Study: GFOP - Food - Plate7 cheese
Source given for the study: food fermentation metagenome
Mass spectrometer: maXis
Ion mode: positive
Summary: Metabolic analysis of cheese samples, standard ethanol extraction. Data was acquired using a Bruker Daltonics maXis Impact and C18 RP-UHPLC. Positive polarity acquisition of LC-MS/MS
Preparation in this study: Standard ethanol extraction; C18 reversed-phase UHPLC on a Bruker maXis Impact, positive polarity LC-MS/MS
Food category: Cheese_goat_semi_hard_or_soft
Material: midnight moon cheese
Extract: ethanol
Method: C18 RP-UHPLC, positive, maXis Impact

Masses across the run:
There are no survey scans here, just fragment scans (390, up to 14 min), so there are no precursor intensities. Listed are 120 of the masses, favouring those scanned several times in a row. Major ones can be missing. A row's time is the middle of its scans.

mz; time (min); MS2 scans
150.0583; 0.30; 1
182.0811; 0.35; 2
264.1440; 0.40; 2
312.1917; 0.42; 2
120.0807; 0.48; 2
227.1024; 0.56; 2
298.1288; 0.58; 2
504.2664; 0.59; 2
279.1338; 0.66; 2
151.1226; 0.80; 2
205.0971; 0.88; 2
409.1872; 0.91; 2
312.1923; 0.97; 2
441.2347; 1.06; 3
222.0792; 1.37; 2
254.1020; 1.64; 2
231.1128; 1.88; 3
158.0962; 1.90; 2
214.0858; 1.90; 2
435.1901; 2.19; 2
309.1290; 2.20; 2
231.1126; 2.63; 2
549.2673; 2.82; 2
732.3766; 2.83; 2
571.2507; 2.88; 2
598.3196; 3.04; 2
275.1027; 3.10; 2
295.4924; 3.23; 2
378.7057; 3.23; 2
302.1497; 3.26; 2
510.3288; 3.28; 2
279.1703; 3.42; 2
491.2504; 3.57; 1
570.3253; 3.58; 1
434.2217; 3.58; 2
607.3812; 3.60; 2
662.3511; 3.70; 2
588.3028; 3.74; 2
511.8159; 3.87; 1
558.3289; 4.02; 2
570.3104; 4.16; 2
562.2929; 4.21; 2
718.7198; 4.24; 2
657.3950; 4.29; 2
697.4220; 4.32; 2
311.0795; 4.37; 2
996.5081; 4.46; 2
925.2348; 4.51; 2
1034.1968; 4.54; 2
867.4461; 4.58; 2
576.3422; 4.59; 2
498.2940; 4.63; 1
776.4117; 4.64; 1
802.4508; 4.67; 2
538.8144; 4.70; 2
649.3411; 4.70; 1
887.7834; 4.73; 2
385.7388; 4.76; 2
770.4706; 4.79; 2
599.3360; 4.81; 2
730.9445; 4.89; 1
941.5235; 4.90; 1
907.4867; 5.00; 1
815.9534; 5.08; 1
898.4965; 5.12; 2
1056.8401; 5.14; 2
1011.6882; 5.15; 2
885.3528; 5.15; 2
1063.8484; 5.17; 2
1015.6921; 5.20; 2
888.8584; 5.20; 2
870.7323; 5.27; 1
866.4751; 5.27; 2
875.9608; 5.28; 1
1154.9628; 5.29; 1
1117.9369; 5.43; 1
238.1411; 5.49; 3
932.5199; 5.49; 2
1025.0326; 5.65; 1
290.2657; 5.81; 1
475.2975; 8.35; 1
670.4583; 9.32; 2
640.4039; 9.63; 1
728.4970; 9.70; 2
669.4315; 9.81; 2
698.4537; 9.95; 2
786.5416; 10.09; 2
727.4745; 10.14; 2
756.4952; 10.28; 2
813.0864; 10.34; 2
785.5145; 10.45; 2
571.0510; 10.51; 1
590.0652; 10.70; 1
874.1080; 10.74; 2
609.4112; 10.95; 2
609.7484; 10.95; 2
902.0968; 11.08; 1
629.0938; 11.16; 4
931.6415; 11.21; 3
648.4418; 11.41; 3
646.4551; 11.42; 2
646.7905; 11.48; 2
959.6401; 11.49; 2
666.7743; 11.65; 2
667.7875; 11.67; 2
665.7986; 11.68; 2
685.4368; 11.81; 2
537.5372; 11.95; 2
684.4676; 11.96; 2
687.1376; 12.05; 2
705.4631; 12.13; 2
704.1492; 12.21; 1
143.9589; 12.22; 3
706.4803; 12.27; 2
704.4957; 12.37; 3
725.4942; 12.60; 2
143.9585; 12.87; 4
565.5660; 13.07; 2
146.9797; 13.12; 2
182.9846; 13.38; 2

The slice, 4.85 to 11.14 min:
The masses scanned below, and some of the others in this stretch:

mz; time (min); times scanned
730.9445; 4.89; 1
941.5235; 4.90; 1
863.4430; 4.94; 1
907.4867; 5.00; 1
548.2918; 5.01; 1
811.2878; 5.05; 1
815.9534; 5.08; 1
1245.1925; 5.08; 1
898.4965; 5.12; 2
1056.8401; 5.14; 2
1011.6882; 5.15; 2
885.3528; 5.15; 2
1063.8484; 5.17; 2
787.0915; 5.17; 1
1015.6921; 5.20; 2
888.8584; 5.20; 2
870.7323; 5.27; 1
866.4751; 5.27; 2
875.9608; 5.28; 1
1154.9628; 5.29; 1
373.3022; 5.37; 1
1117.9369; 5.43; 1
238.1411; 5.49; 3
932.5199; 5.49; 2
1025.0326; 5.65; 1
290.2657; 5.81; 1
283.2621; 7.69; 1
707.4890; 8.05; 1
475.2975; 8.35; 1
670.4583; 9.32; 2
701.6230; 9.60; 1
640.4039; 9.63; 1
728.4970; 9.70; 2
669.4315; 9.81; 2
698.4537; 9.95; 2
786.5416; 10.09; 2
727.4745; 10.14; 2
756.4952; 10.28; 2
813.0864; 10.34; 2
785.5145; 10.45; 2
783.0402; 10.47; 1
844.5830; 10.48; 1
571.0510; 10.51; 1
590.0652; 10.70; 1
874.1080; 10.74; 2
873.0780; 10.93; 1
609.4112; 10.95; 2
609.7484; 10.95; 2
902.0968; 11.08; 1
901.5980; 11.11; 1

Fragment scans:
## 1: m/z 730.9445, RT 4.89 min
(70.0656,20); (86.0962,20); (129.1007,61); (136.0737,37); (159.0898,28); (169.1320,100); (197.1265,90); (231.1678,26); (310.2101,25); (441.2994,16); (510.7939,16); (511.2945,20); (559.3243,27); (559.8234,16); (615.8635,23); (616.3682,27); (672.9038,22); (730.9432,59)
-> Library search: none. Formula: undetermined. By mass alone: 86.0962 C5H12N+, 70.0656 C4H8N+. Possible markers: 86.0962 (leucine or isoleucine immonium), 70.0656 (proline immonium).

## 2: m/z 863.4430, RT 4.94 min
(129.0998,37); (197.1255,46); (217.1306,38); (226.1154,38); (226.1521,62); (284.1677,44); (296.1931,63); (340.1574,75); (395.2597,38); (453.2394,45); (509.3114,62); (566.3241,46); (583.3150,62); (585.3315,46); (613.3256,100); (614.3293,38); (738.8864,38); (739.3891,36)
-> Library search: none. Formula: undetermined.

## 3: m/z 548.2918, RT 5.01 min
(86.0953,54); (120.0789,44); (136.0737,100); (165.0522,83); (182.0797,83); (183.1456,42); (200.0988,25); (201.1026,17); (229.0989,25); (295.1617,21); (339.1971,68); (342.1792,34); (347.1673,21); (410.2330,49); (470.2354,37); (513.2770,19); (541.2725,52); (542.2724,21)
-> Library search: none. Formula: undetermined.

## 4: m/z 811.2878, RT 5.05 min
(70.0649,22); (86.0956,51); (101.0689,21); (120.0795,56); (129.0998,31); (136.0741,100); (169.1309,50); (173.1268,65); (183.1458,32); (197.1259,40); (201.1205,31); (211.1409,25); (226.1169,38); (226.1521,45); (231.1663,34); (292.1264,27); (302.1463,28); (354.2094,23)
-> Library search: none. Formula: undetermined. By mass alone: 70.0649 C4H8N+. Possible markers: 70.0649 (proline immonium).

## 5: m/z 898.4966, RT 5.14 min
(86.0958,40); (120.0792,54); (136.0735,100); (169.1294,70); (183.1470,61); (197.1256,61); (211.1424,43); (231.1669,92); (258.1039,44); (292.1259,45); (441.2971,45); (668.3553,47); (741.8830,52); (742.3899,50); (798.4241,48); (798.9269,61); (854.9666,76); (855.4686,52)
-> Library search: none. Formula: undetermined. By mass alone: 86.0958 C5H12N+. Possible markers: 86.0958 (leucine or isoleucine immonium).

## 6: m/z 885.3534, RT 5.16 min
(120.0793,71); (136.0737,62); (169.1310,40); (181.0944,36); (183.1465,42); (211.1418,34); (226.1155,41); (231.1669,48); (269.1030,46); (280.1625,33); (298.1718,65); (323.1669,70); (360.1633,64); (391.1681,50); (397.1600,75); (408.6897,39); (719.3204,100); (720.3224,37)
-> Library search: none. Formula: undetermined.

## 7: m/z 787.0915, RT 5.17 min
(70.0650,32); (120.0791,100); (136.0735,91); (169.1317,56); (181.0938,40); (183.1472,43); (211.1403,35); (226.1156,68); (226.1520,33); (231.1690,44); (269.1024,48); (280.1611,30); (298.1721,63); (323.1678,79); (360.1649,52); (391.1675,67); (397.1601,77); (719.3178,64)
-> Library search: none. Formula: undetermined. By mass alone: 70.0650 C4H8N+. Possible markers: 70.0650 (proline immonium).

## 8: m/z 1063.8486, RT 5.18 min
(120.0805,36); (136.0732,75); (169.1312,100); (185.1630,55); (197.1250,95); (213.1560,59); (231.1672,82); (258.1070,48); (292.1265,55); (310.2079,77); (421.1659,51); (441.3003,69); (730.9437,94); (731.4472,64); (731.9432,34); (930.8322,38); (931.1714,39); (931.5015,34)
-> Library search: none. Formula: undetermined. By mass alone: 120.0805 C8H10N+. Possible markers: 120.0805 (phenylalanine immonium).

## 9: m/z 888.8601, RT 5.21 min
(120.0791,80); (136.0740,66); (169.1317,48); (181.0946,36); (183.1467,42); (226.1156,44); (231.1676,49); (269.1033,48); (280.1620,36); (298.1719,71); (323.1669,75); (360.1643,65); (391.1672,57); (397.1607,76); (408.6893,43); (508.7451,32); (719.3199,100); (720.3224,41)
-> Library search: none. Formula: undetermined.

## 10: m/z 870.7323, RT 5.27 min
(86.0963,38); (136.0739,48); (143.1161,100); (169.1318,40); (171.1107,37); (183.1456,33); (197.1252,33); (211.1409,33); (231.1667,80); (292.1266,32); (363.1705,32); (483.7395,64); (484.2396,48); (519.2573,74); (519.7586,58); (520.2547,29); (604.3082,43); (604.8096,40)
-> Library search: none. Formula: undetermined. By mass alone: 86.0963 C5H12N+. Possible markers: 86.0963 (leucine or isoleucine immonium).

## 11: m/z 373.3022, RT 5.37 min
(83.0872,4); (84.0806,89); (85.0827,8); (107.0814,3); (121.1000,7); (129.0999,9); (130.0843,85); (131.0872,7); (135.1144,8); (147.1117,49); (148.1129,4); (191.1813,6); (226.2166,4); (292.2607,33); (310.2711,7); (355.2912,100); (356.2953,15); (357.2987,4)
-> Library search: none. Formula: undetermined. Neutral losses: H2O to 355.2912. By mass alone: 84.0806 C5H10N+. Possible markers: 84.0806 (lysine or pipecolate immonium).

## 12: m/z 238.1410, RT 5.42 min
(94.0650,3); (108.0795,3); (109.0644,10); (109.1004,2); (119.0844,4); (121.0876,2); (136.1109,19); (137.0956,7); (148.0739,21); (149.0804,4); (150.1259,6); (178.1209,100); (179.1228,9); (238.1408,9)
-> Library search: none. Formula: undetermined. Neutral losses: C2H4O2 to 178.1209.

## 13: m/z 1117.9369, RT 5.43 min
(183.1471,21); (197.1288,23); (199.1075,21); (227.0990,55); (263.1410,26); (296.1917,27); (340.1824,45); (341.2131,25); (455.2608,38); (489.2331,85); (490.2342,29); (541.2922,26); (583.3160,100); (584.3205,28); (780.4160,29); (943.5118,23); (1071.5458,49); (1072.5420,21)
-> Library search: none. Formula: undetermined.

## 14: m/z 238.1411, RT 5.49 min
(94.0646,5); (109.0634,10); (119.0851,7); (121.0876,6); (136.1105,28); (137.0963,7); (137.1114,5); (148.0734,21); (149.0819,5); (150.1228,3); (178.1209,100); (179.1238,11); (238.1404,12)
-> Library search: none. Formula: undetermined. Neutral losses: C2H4O2 to 178.1209.

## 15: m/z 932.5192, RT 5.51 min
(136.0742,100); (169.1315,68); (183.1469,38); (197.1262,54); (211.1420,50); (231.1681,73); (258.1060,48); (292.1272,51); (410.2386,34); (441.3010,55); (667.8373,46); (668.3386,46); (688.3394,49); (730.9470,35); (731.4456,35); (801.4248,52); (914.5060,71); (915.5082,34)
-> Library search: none. Formula: undetermined. Neutral losses: H2O to 914.5060.

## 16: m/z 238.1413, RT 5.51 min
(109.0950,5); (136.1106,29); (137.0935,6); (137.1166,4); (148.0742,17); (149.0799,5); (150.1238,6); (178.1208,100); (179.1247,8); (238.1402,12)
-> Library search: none. Formula: undetermined. Neutral losses: C2H4O2 to 178.1208. By mass alone: 150.1238 C5H16N3O2+.

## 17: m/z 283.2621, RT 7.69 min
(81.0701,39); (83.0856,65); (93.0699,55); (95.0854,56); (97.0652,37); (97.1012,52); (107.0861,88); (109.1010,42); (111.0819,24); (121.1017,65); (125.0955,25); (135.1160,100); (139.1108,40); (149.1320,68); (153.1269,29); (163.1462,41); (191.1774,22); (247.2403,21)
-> Likely formula C18H34O2 ([M+H]+, ion C18H35O2+). Confidence 0.86. Class: Fatty Acyls.
Assigned peaks: 81.0701 C6H9+; 83.0856 C6H11+; 93.0699 C7H9+; 95.0854 C7H11+ loss of C11H24O2; 97.0652 C6H9O+ loss of C12H26O; 97.1012 C7H13+ loss of C11H22O2; 107.0861 C8H11+; 109.1010 C8H13+ loss of C10H22O2; 121.1017 C9H13+; 125.0955 C8H13O+ loss of C10H22O; 135.1160 C10H15+; 139.1108 C9H15O+ loss of C9H20O; 149.1320 C11H17+; 153.1269 C10H17O+ loss of C8H18O

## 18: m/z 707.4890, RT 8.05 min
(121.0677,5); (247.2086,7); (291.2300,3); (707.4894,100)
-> Tentative composition C45H71O2S2+. Confidence 0.51.
Assigned peaks: 121.0677 C5H13OS+; 247.2086 C14H31OS+; 707.4894 C45H71O2S2+ precursor

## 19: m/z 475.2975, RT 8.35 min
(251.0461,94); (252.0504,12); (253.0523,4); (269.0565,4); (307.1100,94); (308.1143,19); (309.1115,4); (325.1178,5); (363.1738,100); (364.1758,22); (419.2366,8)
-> Ion formula C28H44O4P+; adduct and structure open. Confidence 0.98. Class: Organic phosphoric acids and derivatives. A better scan would help confirm this.
Assigned peaks: 251.0461 C12H12O4P+; 307.1100 C16H20O4P+ loss of C12H24

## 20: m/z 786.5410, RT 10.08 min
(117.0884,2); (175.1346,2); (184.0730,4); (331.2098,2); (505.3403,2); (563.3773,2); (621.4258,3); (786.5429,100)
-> Tentative composition C46H77NO7P+. A better scan would help confirm this.

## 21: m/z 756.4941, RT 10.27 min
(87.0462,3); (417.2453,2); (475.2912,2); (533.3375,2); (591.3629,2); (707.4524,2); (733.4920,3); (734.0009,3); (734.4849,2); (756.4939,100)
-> Tentative composition C44H71NO7P+. A better scan would help confirm this.

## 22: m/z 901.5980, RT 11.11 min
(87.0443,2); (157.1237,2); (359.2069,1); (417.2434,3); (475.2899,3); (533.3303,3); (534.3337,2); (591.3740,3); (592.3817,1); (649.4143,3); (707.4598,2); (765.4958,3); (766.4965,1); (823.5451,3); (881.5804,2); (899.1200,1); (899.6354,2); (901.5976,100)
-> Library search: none. Formula: undetermined. By mass alone: 87.0443 C4H7O2+.

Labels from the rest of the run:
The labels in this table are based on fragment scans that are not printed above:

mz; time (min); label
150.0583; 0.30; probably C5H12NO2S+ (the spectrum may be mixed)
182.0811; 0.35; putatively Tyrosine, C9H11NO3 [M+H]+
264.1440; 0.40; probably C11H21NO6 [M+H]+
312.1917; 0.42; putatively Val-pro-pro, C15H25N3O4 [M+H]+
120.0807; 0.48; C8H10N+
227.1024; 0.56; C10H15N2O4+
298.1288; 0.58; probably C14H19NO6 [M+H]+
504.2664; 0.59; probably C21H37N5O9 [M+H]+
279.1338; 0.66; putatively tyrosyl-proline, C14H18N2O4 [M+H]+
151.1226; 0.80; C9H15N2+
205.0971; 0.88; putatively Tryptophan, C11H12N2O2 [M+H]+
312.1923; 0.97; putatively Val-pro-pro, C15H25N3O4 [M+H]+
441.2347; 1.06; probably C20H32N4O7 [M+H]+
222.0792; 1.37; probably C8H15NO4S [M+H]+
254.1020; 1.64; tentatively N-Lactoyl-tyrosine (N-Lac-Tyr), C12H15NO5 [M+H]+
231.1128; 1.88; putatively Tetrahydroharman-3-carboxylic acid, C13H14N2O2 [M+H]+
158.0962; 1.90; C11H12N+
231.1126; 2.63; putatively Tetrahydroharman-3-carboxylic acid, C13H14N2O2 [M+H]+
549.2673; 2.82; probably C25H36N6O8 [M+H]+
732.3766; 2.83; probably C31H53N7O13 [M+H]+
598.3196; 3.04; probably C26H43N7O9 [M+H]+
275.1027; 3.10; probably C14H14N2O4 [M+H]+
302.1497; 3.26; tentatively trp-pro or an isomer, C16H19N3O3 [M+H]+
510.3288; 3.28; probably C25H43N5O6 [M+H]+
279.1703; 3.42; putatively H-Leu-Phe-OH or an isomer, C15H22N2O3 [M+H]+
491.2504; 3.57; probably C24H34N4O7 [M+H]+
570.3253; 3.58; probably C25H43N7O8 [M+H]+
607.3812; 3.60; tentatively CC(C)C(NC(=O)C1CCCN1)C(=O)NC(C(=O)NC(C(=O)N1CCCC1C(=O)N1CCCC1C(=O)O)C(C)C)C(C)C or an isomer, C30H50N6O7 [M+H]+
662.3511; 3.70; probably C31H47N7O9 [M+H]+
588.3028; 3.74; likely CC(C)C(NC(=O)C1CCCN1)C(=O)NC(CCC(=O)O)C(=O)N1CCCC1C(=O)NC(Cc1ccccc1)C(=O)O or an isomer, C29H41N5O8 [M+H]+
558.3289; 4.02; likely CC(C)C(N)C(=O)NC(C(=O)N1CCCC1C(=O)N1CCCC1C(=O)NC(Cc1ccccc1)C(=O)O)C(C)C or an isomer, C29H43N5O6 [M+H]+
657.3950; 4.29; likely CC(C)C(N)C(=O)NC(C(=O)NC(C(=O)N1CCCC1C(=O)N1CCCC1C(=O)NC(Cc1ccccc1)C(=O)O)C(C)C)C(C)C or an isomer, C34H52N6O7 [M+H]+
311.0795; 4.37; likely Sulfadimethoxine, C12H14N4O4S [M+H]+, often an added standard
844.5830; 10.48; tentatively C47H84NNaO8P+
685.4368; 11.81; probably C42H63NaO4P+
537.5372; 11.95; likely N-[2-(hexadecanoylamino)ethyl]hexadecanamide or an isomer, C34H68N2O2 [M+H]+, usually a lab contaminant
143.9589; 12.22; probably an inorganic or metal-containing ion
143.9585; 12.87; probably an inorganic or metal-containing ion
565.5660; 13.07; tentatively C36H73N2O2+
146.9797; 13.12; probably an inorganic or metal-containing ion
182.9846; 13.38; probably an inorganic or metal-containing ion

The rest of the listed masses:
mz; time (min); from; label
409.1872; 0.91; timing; probably [2M+H]+ of the molecule that gives 205.0971 (putatively Tryptophan)
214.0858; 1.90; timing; probably [M+H-NH3]+ of the molecule that gives 231.1128 (putatively Tetrahydroharman-3-carboxylic acid)
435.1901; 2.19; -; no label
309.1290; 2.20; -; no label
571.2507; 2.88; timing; probably [M+Na]+ of the molecule that gives 549.2673 (C25H36N6O8)
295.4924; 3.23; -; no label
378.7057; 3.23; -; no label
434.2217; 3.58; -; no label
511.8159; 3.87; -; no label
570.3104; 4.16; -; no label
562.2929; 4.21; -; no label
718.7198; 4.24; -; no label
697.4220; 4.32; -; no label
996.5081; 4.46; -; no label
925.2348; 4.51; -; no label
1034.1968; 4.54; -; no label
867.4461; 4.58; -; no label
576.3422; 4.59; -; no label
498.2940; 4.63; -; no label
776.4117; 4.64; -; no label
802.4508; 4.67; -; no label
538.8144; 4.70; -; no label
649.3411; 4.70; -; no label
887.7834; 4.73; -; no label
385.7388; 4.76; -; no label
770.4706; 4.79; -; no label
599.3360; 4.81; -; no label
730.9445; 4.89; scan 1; no label
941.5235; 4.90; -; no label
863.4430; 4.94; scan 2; no label
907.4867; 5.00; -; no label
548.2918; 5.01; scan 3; no label
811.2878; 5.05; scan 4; no label
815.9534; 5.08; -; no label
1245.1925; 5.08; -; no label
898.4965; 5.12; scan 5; no label
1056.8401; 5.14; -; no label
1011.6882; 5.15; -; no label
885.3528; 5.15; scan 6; no label
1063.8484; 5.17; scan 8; no label
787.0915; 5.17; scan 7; no label
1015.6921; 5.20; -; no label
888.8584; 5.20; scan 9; no label
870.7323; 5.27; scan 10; no label
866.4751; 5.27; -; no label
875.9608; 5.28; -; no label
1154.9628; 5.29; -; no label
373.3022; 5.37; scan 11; no label
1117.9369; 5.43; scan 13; no label
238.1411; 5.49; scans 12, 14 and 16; no label
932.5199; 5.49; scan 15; no label
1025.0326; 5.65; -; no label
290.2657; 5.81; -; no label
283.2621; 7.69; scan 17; probably C18H34O2 [M+H]+
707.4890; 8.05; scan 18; tentatively C45H71O2S2+
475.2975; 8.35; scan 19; probably C28H44O4P+
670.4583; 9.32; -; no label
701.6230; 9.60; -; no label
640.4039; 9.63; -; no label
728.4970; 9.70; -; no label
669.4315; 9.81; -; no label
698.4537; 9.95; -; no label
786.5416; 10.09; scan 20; tentatively C46H77NO7P+
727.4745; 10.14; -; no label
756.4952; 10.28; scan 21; tentatively C44H71NO7P+
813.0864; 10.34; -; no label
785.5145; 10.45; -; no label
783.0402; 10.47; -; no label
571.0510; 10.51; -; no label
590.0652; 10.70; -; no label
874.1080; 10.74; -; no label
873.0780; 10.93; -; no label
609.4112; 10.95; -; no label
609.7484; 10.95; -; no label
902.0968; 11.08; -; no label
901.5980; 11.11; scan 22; no label
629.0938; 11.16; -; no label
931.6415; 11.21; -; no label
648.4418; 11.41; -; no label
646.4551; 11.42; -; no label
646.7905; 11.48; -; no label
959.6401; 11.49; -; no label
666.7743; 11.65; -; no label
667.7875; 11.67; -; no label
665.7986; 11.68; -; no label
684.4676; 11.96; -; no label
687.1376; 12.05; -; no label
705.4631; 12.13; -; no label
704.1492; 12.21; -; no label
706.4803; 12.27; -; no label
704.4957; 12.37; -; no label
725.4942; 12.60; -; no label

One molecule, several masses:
- At 0.88 min, 2 masses probably come from one molecule, putatively Tryptophan (C11H12N2O2): 205.0971 [M+H]+ and 409.1872 [2M+H]+.
- At 1.88 min, 2 masses probably come from one molecule, putatively Tetrahydroharman-3-carboxylic acid (C13H14N2O2): 231.1128 [M+H]+ and 214.0858 [M+H-NH3]+.
- At 2.82 min, 2 masses probably come from one molecule, C25H36N6O8: 549.2673 [M+H]+ and 571.2507 [M+Na]+.